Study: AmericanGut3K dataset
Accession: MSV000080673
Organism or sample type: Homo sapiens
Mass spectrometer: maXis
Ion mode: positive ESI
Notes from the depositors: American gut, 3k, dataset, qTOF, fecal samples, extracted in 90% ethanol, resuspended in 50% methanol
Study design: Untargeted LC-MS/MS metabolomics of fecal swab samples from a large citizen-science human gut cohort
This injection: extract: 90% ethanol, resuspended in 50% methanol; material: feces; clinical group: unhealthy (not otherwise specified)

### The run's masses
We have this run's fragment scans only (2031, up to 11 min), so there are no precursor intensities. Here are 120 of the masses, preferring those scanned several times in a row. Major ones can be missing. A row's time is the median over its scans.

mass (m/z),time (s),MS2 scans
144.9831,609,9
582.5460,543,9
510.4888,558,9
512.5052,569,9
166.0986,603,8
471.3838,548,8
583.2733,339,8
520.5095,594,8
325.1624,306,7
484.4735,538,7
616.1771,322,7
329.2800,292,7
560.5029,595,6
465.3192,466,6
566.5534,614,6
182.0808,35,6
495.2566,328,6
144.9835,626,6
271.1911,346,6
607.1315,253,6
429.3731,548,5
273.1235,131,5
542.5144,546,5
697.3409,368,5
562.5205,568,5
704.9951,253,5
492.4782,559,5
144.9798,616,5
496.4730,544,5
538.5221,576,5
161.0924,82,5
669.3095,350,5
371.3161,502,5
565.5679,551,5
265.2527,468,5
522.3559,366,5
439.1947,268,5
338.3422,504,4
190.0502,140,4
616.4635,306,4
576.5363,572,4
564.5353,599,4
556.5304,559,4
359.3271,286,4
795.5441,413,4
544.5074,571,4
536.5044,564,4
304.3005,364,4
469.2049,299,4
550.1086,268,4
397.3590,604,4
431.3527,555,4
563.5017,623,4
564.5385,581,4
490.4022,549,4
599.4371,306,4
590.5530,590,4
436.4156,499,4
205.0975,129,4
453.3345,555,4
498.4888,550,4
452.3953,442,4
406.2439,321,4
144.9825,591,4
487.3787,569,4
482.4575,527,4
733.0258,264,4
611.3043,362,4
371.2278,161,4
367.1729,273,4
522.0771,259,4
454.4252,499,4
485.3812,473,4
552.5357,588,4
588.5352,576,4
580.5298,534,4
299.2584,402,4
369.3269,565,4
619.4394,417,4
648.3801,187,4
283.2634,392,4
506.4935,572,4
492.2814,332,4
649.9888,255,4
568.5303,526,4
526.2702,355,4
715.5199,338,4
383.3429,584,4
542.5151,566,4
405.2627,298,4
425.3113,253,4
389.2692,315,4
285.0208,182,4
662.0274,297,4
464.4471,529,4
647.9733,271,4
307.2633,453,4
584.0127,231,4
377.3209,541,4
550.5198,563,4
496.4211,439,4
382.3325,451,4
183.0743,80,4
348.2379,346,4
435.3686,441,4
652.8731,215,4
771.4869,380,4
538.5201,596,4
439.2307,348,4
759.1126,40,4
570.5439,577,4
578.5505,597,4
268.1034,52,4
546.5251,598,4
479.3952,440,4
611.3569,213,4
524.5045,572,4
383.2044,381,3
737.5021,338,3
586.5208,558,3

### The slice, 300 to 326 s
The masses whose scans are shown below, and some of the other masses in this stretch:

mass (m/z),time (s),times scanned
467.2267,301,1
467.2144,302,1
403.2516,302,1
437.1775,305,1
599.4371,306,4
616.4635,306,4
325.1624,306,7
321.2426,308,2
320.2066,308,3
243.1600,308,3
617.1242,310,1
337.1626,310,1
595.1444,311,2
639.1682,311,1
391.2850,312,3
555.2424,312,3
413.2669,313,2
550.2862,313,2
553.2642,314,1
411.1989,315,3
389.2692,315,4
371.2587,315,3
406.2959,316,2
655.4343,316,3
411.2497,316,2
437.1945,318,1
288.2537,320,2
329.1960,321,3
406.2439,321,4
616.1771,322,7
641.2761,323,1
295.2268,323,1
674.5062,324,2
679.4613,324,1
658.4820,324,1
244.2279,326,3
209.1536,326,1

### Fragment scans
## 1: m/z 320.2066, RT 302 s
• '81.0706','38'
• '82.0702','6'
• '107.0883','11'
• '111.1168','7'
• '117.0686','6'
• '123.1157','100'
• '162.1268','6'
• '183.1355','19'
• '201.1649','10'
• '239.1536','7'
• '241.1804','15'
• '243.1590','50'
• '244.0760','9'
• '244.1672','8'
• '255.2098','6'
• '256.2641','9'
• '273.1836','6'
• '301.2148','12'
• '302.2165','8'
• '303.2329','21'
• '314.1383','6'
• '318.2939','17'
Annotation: The ion is C15H30NO6+. This scan alone may not settle the call.

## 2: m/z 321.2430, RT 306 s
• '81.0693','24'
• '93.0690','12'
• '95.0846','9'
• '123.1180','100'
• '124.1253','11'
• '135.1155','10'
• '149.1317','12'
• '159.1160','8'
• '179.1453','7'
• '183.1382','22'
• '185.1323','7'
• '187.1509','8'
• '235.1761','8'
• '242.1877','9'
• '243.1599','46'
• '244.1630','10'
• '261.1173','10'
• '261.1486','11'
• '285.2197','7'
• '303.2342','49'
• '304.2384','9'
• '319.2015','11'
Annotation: The ion is C20H33O3+. Confidence 0.91.
Peak assignments: 183.1382 C11H19O2+; 123.1180 C9H15+; 81.0693 C6H9+

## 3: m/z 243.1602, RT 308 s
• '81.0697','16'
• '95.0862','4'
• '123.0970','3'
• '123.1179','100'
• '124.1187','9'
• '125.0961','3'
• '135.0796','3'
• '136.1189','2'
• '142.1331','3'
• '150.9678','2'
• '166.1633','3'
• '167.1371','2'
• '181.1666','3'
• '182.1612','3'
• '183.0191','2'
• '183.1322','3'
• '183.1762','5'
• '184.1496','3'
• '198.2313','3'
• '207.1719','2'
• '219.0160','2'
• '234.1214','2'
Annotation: Ion C13H23O4+, likely [M+H]+ of C13H22O4; structure open. This scan alone may not settle the call. Confidence 0.86.
Peak assignments: 123.1179 C9H15+; 95.0862 C7H11+; 81.0697 C6H9+

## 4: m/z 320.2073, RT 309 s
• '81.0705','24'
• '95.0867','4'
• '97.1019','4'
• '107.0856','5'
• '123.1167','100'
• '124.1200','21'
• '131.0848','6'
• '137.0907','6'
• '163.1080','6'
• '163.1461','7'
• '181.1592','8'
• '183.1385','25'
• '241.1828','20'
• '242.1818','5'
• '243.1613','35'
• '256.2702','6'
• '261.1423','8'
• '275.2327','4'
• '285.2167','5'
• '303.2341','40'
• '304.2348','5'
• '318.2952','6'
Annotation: Ion C15H30NO6+, likely [M+NH4]+ of C15H26O6; structure open. This scan alone may not settle the call. Confidence 0.87.
Peak assignments: 183.1385 C11H19O2+; 181.1592 C12H21O+; 131.0848 C10H11+; 123.1167 C9H15+; 107.0856 C8H11+; 97.1019 C7H13+; 81.0705 C6H9+

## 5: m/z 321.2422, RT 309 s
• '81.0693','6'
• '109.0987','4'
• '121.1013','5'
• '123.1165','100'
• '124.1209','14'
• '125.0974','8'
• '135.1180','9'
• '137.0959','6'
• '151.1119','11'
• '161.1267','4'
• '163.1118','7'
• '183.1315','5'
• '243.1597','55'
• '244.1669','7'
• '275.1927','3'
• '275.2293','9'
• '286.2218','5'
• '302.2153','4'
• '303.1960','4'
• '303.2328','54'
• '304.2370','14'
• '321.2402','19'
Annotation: Ion C20H33O3+, likely [M+H]+ of C20H32O3; structure open. Confidence 0.79.
Peak assignments: 321.2402 C20H33O3+ precursor; 303.2328 C20H31O2+ (loss of H2O); 163.1118 C11H15O+; 151.1119 C10H15O+; 137.0959 C9H13O+; 135.1180 C10H15+; 123.1165 C9H15+; 121.1013 C9H13+; 81.0693 C6H9+

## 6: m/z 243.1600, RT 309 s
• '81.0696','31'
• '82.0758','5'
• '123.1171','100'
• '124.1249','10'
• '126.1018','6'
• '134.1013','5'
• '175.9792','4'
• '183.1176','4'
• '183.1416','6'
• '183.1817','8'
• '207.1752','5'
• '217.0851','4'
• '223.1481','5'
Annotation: Ion C13H23O4+, likely [M+H]+ of C13H22O4; structure open. This scan alone may not settle the call. Confidence 0.85.
Peak assignments: 123.1171 C9H15+; 81.0696 C6H9+

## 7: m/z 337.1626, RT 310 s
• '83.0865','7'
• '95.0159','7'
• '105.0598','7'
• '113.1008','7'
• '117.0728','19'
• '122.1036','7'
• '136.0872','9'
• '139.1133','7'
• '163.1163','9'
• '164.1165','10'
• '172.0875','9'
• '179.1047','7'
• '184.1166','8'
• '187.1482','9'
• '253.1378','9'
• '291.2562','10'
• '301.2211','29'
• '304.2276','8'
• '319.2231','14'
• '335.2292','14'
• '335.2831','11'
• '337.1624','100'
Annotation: Best ion formula, uncertain: C16H26NaO6+. This spectrum alone may not be enough to confirm it.

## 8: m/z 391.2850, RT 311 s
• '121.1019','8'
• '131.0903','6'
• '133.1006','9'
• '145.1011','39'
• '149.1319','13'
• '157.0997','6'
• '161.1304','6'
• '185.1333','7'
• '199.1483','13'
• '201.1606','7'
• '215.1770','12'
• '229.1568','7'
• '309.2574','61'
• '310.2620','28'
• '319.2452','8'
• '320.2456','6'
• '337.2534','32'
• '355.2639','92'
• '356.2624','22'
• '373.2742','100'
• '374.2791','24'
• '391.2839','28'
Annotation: [M+H]+ of C24H38O4; best candidate, uncertain: 12-Ketolithocholic acid, CC(CCC(=O)O)C1CCC2C3CCC4CC(O)CCC4(C)C3CC(=O)C12C. Confidence 0.59.
Peak assignments: 391.2839 C24H39O4+ precursor; 373.2742 C24H37O3+ (loss of H2O); 355.2639 C24H35O2+ (loss of 2 H2O); 337.2534 C24H33O+ (loss of 3 H2O); 309.2574 C23H33+; 199.1483 C15H19+; 185.1333 C14H17+; 149.1319 C11H17+; 145.1011 C11H13+; 121.1019 C9H13+
Possible structures for C24H38O4 [M+H]+ (probability): 12-Ketolithocholic acid, CC(CCC(=O)O)C1CCC2C3CCC4CC(O)CCC4(C)C3CC(=O)C12C 59%; CC(CCC(=O)O)C1CCC2C3CCC4CCCCC4(C)C3C(=O)C(O)C12C 7%; 3beta-Hydroxy-11-oxo-5beta-cholan-24-oic Acid, CC(CCC(=O)O)C1CCC2C3CCC4CC(O)CCC4(C)C3C(=O)CC12C 4%; 3a,7k-chenodeoxy-cholic-acid, CC(CCC(=O)O)C1CCC2C3C(=O)CC4CC(O)CCC4(C)C3CCC12C 4%; 7beta-Hydroxy-12-oxo-5beta-cholan-24-oic Acid, CC(CCC(=O)O)C1CCC2C3C(O)CC4CCCCC4(C)C3CC(=O)C12C 4%; not listed 22%

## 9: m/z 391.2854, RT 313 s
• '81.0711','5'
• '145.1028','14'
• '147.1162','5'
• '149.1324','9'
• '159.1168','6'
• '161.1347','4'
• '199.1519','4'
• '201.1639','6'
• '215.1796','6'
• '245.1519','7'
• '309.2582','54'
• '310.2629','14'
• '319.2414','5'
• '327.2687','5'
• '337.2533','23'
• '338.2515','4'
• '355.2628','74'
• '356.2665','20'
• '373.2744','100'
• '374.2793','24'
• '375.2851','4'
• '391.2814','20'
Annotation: Level 3: C24H38O4 | [M+H]+ | 12-Ketolithocholic acid or isomer | C(CC(=O)O)C(C)C1CCC2C3CCC4CC(O)CCC4(C)C3CC(=O)C12C.
Peak assignments: 391.2814 C24H39O4+ precursor; 373.2744 C24H37O3+ (loss of H2O); 355.2628 C24H35O2+ (loss of 2 H2O); 337.2533 C24H33O+ (loss of 3 H2O); 327.2687 C23H35O+ (loss of CH2O2 + H2O); 319.2414 C24H31+; 309.2582 C23H33+; 215.1796 C16H23+; 201.1639 C15H21+; 149.1324 C11H17+

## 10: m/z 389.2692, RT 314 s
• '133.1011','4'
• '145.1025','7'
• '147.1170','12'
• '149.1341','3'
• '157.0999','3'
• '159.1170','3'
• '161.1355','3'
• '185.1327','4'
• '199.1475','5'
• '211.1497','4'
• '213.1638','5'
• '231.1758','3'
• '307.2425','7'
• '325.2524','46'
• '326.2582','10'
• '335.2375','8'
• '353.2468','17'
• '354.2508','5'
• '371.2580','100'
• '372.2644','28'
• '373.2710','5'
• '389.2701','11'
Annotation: The ion is C24H37O4+. Confidence 1.00.
Peak assignments: 389.2701 C24H37O4+ precursor; 371.2580 C24H35O3+ (loss of H2O); 353.2468 C24H33O2+ (loss of 2 H2O); 335.2375 C24H31O+ (loss of 3 H2O); 325.2524 C23H33O+ (loss of CH2O2 + H2O); 307.2425 C23H31+; 213.1638 C16H21+; 185.1327 C14H17+; 147.1170 C11H15+

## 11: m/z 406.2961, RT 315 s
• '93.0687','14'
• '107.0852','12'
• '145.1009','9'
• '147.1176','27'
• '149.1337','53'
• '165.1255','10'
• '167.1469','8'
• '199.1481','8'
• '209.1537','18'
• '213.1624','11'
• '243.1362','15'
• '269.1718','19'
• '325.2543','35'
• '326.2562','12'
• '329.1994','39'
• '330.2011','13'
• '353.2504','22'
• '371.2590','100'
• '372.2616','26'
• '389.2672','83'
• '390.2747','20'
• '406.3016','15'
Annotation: The ion is C24H40NO4+. This scan alone may not settle the call.

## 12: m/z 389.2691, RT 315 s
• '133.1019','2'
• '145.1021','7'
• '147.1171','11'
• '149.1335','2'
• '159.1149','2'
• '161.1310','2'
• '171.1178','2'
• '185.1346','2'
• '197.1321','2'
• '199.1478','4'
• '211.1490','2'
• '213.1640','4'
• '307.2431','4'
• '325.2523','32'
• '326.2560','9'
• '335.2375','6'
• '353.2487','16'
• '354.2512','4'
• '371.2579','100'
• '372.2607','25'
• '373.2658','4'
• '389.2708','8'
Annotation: The ion is C24H37O4+. Confidence 1.00.
Peak assignments: 389.2708 C24H37O4+ precursor; 371.2579 C24H35O3+ (loss of H2O); 353.2487 C24H33O2+ (loss of 2 H2O); 335.2375 C24H31O+ (loss of 3 H2O); 325.2523 C23H33O+ (loss of CH2O2 + H2O); 307.2431 C23H31+; 213.1640 C16H21+; 199.1478 C15H19+; 147.1171 C11H15+; 145.1021 C11H13+

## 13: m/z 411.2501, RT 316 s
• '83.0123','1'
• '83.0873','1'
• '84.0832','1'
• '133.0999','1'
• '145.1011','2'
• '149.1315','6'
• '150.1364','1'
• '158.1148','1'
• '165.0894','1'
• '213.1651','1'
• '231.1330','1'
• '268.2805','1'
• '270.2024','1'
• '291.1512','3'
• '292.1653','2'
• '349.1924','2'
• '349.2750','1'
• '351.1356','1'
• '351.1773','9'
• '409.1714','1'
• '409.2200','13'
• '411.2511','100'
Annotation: Best ion formula, uncertain: C24H36NaO4+. This scan alone may not settle the call.

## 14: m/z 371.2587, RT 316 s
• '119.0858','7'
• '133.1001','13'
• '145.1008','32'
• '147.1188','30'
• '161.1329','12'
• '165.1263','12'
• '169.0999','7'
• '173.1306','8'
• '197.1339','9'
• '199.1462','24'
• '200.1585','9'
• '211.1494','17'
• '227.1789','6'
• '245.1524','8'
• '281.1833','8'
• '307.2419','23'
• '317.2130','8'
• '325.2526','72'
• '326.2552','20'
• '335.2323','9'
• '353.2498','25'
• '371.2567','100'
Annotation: The ion is C24H35O3+. This scan alone may not settle the call.

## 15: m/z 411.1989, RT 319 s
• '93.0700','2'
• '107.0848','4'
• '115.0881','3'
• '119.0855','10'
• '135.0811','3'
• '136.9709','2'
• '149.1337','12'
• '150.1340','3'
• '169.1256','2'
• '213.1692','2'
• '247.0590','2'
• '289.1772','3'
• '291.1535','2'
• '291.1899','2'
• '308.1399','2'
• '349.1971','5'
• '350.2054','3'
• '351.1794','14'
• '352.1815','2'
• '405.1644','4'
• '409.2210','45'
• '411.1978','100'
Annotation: Best ion formula, uncertain: C19H32NaO8+. This scan alone may not settle the call.

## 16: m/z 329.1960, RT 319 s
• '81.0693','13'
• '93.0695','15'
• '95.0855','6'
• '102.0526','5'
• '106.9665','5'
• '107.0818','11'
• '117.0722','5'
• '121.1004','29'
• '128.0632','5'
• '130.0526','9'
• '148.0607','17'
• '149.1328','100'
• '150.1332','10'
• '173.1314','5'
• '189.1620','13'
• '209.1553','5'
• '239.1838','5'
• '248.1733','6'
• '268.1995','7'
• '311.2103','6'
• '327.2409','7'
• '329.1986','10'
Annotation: Ion C17H29O6+, likely [M+H]+ of C17H28O6; structure open. Confidence 0.77.
Peak assignments: 329.1986 C17H29O6+ precursor; 149.1328 C11H17+; 121.1004 C9H13+; 95.0855 C7H11+; 93.0695 C7H9+; 81.0693 C6H9+
Possible structures for C17H28O6 [M+H]+ (probability): 2-(1-adamantylmethoxy)-6-(hydroxymethyl)oxane-3,4,5-triol, OCC1OC(OCC23CC4CC(CC(C4)C2)C3)C(O)C(O)C1O 10%; C=C(C)C1CC=C(CCOC2OC(CO)C(O)C(O)C2O)CC1 6%; not listed 84%

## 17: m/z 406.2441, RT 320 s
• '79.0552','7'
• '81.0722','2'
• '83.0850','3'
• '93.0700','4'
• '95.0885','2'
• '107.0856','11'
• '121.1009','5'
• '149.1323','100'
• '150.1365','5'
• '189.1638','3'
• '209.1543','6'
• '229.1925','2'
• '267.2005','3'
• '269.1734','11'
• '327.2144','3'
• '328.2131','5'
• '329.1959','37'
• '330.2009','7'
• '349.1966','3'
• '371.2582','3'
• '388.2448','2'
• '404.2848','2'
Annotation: Ion C19H36NO8+, likely [M+NH4]+ of C19H32O8; structure open. Confidence 0.97.
Peak assignments: 329.1959 C17H29O6+ (loss of C2H7NO2); 328.2131 C17H30NO5+ (loss of C2H6O3); 209.1543 C13H21O2+; 149.1323 C11H17+; 121.1009 C9H13+; 107.0856 C8H11+; 79.0552 C6H7+

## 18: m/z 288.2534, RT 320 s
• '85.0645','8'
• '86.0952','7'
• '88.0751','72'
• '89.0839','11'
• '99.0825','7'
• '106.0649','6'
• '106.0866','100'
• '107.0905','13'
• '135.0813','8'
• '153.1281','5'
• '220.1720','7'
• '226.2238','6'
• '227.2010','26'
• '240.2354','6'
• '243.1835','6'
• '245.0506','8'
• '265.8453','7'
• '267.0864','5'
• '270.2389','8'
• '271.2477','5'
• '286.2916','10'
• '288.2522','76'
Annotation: [M+H]+ of C16H33NO3: Lauryl diethanolamide, CCCCCCCCCCCC(=O)N(CCO)CCO, or an isomer much like it. Confidence 0.94.
Peak assignments: 288.2522 C16H34NO3+ precursor; 227.2010 C14H27O2+ (loss of C2H7NO); 153.1281 C10H17O+; 135.0813 C9H11O+; 106.0866 C4H12NO2+; 106.0649 C7H8N+; 88.0751 C4H10NO+; 85.0645 C5H9O+
Possible structures for C16H33NO3 [M+H]+ (probability): Lauryl diethanolamide, CCCCCCCCCCCC(=O)N(CCO)CCO 15%; not listed 85%

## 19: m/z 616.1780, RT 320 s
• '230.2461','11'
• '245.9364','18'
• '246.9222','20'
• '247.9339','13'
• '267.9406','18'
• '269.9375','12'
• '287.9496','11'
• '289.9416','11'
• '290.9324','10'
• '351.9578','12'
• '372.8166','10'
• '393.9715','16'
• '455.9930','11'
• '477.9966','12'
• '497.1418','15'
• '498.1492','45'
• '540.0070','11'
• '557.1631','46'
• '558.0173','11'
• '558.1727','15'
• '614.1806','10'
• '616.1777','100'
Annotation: Unknown.

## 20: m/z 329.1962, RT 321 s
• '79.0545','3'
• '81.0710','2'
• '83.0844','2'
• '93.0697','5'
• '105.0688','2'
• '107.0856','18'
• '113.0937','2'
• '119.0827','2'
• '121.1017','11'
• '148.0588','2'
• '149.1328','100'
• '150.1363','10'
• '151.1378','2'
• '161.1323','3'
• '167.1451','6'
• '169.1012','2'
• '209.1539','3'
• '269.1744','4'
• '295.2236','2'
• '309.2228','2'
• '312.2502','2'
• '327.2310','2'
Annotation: Ion C17H29O6+, likely [M+H]+ of C17H28O6; structure open. Confidence 0.88. Likely class: Carboxylic acids and derivatives.
Peak assignments: 269.1744 C15H25O4+ (loss of C2H4O2); 149.1328 C11H17+; 121.1017 C9H13+; 107.0856 C8H11+; 93.0697 C7H9+

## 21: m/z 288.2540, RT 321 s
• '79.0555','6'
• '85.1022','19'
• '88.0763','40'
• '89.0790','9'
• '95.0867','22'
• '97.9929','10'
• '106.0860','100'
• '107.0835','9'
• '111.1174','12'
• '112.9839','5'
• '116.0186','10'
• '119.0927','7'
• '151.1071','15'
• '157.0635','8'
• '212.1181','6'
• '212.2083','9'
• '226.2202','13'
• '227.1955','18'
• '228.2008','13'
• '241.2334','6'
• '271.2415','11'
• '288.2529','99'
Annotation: Tentatively Lauryl diethanolamide, CCCCCCCCCCCC(=O)N(CCO)CCO or a related isomer (C16H33NO3, [M+H]+). Confidence 0.60.
Peak assignments: 288.2529 C16H34NO3+ precursor; 111.1174 C8H15+; 106.0860 C4H12NO2+; 95.0867 C7H11+; 88.0763 C4H10NO+; 85.1022 C6H13+
Possible structures for C16H33NO3 [M+H]+ (probability): Lauryl diethanolamide, CCCCCCCCCCCC(=O)N(CCO)CCO 47%; N-[2-(2-hydroxyethoxy)ethyl]dodecanamide, CCCCCCCCCCCC(=O)NCCOCCO 3%; not listed 50%

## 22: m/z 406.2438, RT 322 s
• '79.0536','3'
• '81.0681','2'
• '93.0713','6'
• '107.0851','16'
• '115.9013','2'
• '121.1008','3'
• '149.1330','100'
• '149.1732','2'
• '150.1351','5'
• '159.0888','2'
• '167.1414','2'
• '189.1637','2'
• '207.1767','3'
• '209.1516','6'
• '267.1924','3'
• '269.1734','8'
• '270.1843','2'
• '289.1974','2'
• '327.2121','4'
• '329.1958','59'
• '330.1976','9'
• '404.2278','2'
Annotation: Ion C19H36NO8+, likely [M+NH4]+ of C19H32O8; structure open. Confidence 0.98.
Peak assignments: 329.1958 C17H29O6+ (loss of C2H7NO2); 149.1330 C11H17+; 107.0851 C8H11+

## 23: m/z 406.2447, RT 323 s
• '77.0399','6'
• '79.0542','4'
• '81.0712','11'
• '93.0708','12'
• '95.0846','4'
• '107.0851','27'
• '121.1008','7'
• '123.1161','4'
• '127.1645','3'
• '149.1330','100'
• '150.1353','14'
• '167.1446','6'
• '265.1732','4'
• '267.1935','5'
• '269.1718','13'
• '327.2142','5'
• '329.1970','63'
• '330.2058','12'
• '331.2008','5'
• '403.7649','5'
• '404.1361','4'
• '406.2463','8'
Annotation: Ion C19H36NO8+, likely [M+NH4]+ of C19H32O8; structure open. Confidence 0.95. Likely class: Carboxylic acids and derivatives.
Peak assignments: 406.2463 C19H36NO8+ precursor; 329.1970 C17H29O6+ (loss of C2H7NO2); 149.1330 C11H17+; 121.1008 C9H13+; 107.0851 C8H11+; 93.0708 C7H9+

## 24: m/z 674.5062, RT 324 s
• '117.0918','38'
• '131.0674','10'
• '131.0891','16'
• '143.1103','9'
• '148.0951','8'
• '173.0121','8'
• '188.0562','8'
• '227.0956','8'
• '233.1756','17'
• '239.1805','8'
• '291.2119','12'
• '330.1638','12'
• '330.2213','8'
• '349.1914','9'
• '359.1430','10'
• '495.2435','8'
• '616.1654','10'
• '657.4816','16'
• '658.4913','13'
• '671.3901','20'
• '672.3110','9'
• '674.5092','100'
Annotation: Best ion formula, uncertain: C33H72NO12+. This scan alone may not settle the call.

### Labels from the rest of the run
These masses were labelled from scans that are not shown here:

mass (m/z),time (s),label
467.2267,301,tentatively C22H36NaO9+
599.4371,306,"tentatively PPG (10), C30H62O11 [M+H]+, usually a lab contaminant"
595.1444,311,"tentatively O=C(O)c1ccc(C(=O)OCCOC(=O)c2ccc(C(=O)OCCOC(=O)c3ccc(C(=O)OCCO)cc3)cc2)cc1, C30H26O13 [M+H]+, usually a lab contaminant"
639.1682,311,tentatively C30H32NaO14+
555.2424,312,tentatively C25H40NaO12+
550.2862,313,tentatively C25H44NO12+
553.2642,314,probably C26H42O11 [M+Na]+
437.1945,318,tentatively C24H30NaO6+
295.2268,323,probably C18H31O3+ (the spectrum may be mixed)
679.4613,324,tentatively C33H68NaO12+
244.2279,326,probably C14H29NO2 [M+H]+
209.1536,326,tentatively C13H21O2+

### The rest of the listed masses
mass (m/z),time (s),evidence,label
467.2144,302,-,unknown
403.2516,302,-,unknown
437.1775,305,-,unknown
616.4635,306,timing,"probably [M+NH4]+ of the molecule that gives 599.4371 (tentatively PPG (10)), usually a lab contaminant"
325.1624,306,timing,probably [M+Na]+ of the molecule that gives 320.2066 (C15H26O6)
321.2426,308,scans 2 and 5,probably C20H32O3 [M+H]+
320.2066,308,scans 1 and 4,probably C15H26O6 [M+NH4]+
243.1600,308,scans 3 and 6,probably C13H22O4 [M+H]+
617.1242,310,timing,"probably [M+Na]+ of the molecule that gives 595.1444 (C30H26O13), usually a lab contaminant"
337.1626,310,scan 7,tentatively C16H26NaO6+
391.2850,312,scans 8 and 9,"tentatively 12-Ketolithocholic acid, C24H38O4 [M+H]+"
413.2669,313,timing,probably [M+Na]+ of the molecule that gives 391.2850 (tentatively 12-Ketolithocholic acid)
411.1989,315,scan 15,tentatively C19H32NaO8+
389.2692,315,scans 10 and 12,C24H37O4+
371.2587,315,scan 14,probably C24H35O3+
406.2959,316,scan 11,probably C24H40NO4+
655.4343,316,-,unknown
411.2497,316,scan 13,tentatively C24H36NaO4+
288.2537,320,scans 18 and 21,"Lauryl diethanolamide or an isomer, C16H33NO3 [M+H]+, usually a lab contaminant"
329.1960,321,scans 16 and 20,probably C17H28O6 [M+H]+
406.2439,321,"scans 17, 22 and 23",probably C19H32O8 [M+NH4]+
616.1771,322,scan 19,unknown
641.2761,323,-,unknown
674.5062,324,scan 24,tentatively C33H72NO12+
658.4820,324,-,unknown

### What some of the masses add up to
- At 306 s, 2 masses probably come from one molecule, tentatively PPG (10) (C30H62O11), usually a lab contaminant: 599.4371 [M+H]+ and 616.4635 [M+NH4]+.
- At 308 s, 2 masses probably come from one molecule, C15H26O6: 320.2066 [M+NH4]+ and 325.1624 [M+Na]+.
- At 311 s, 2 masses probably come from one molecule, tentatively O=C(O)c1ccc(C(=O)OCCOC(=O)c2ccc(C(=O)OCCOC(=O)c3ccc(C(=O)OCCO)cc3)cc2)cc1 (C30H26O13), usually a lab contaminant: 595.1444 [M+H]+ and 617.1242 [M+Na]+.
- At 312 s, 2 masses probably come from one molecule, tentatively 12-Ketolithocholic acid (C24H38O4): 391.2850 [M+H]+ and 413.2669 [M+Na]+.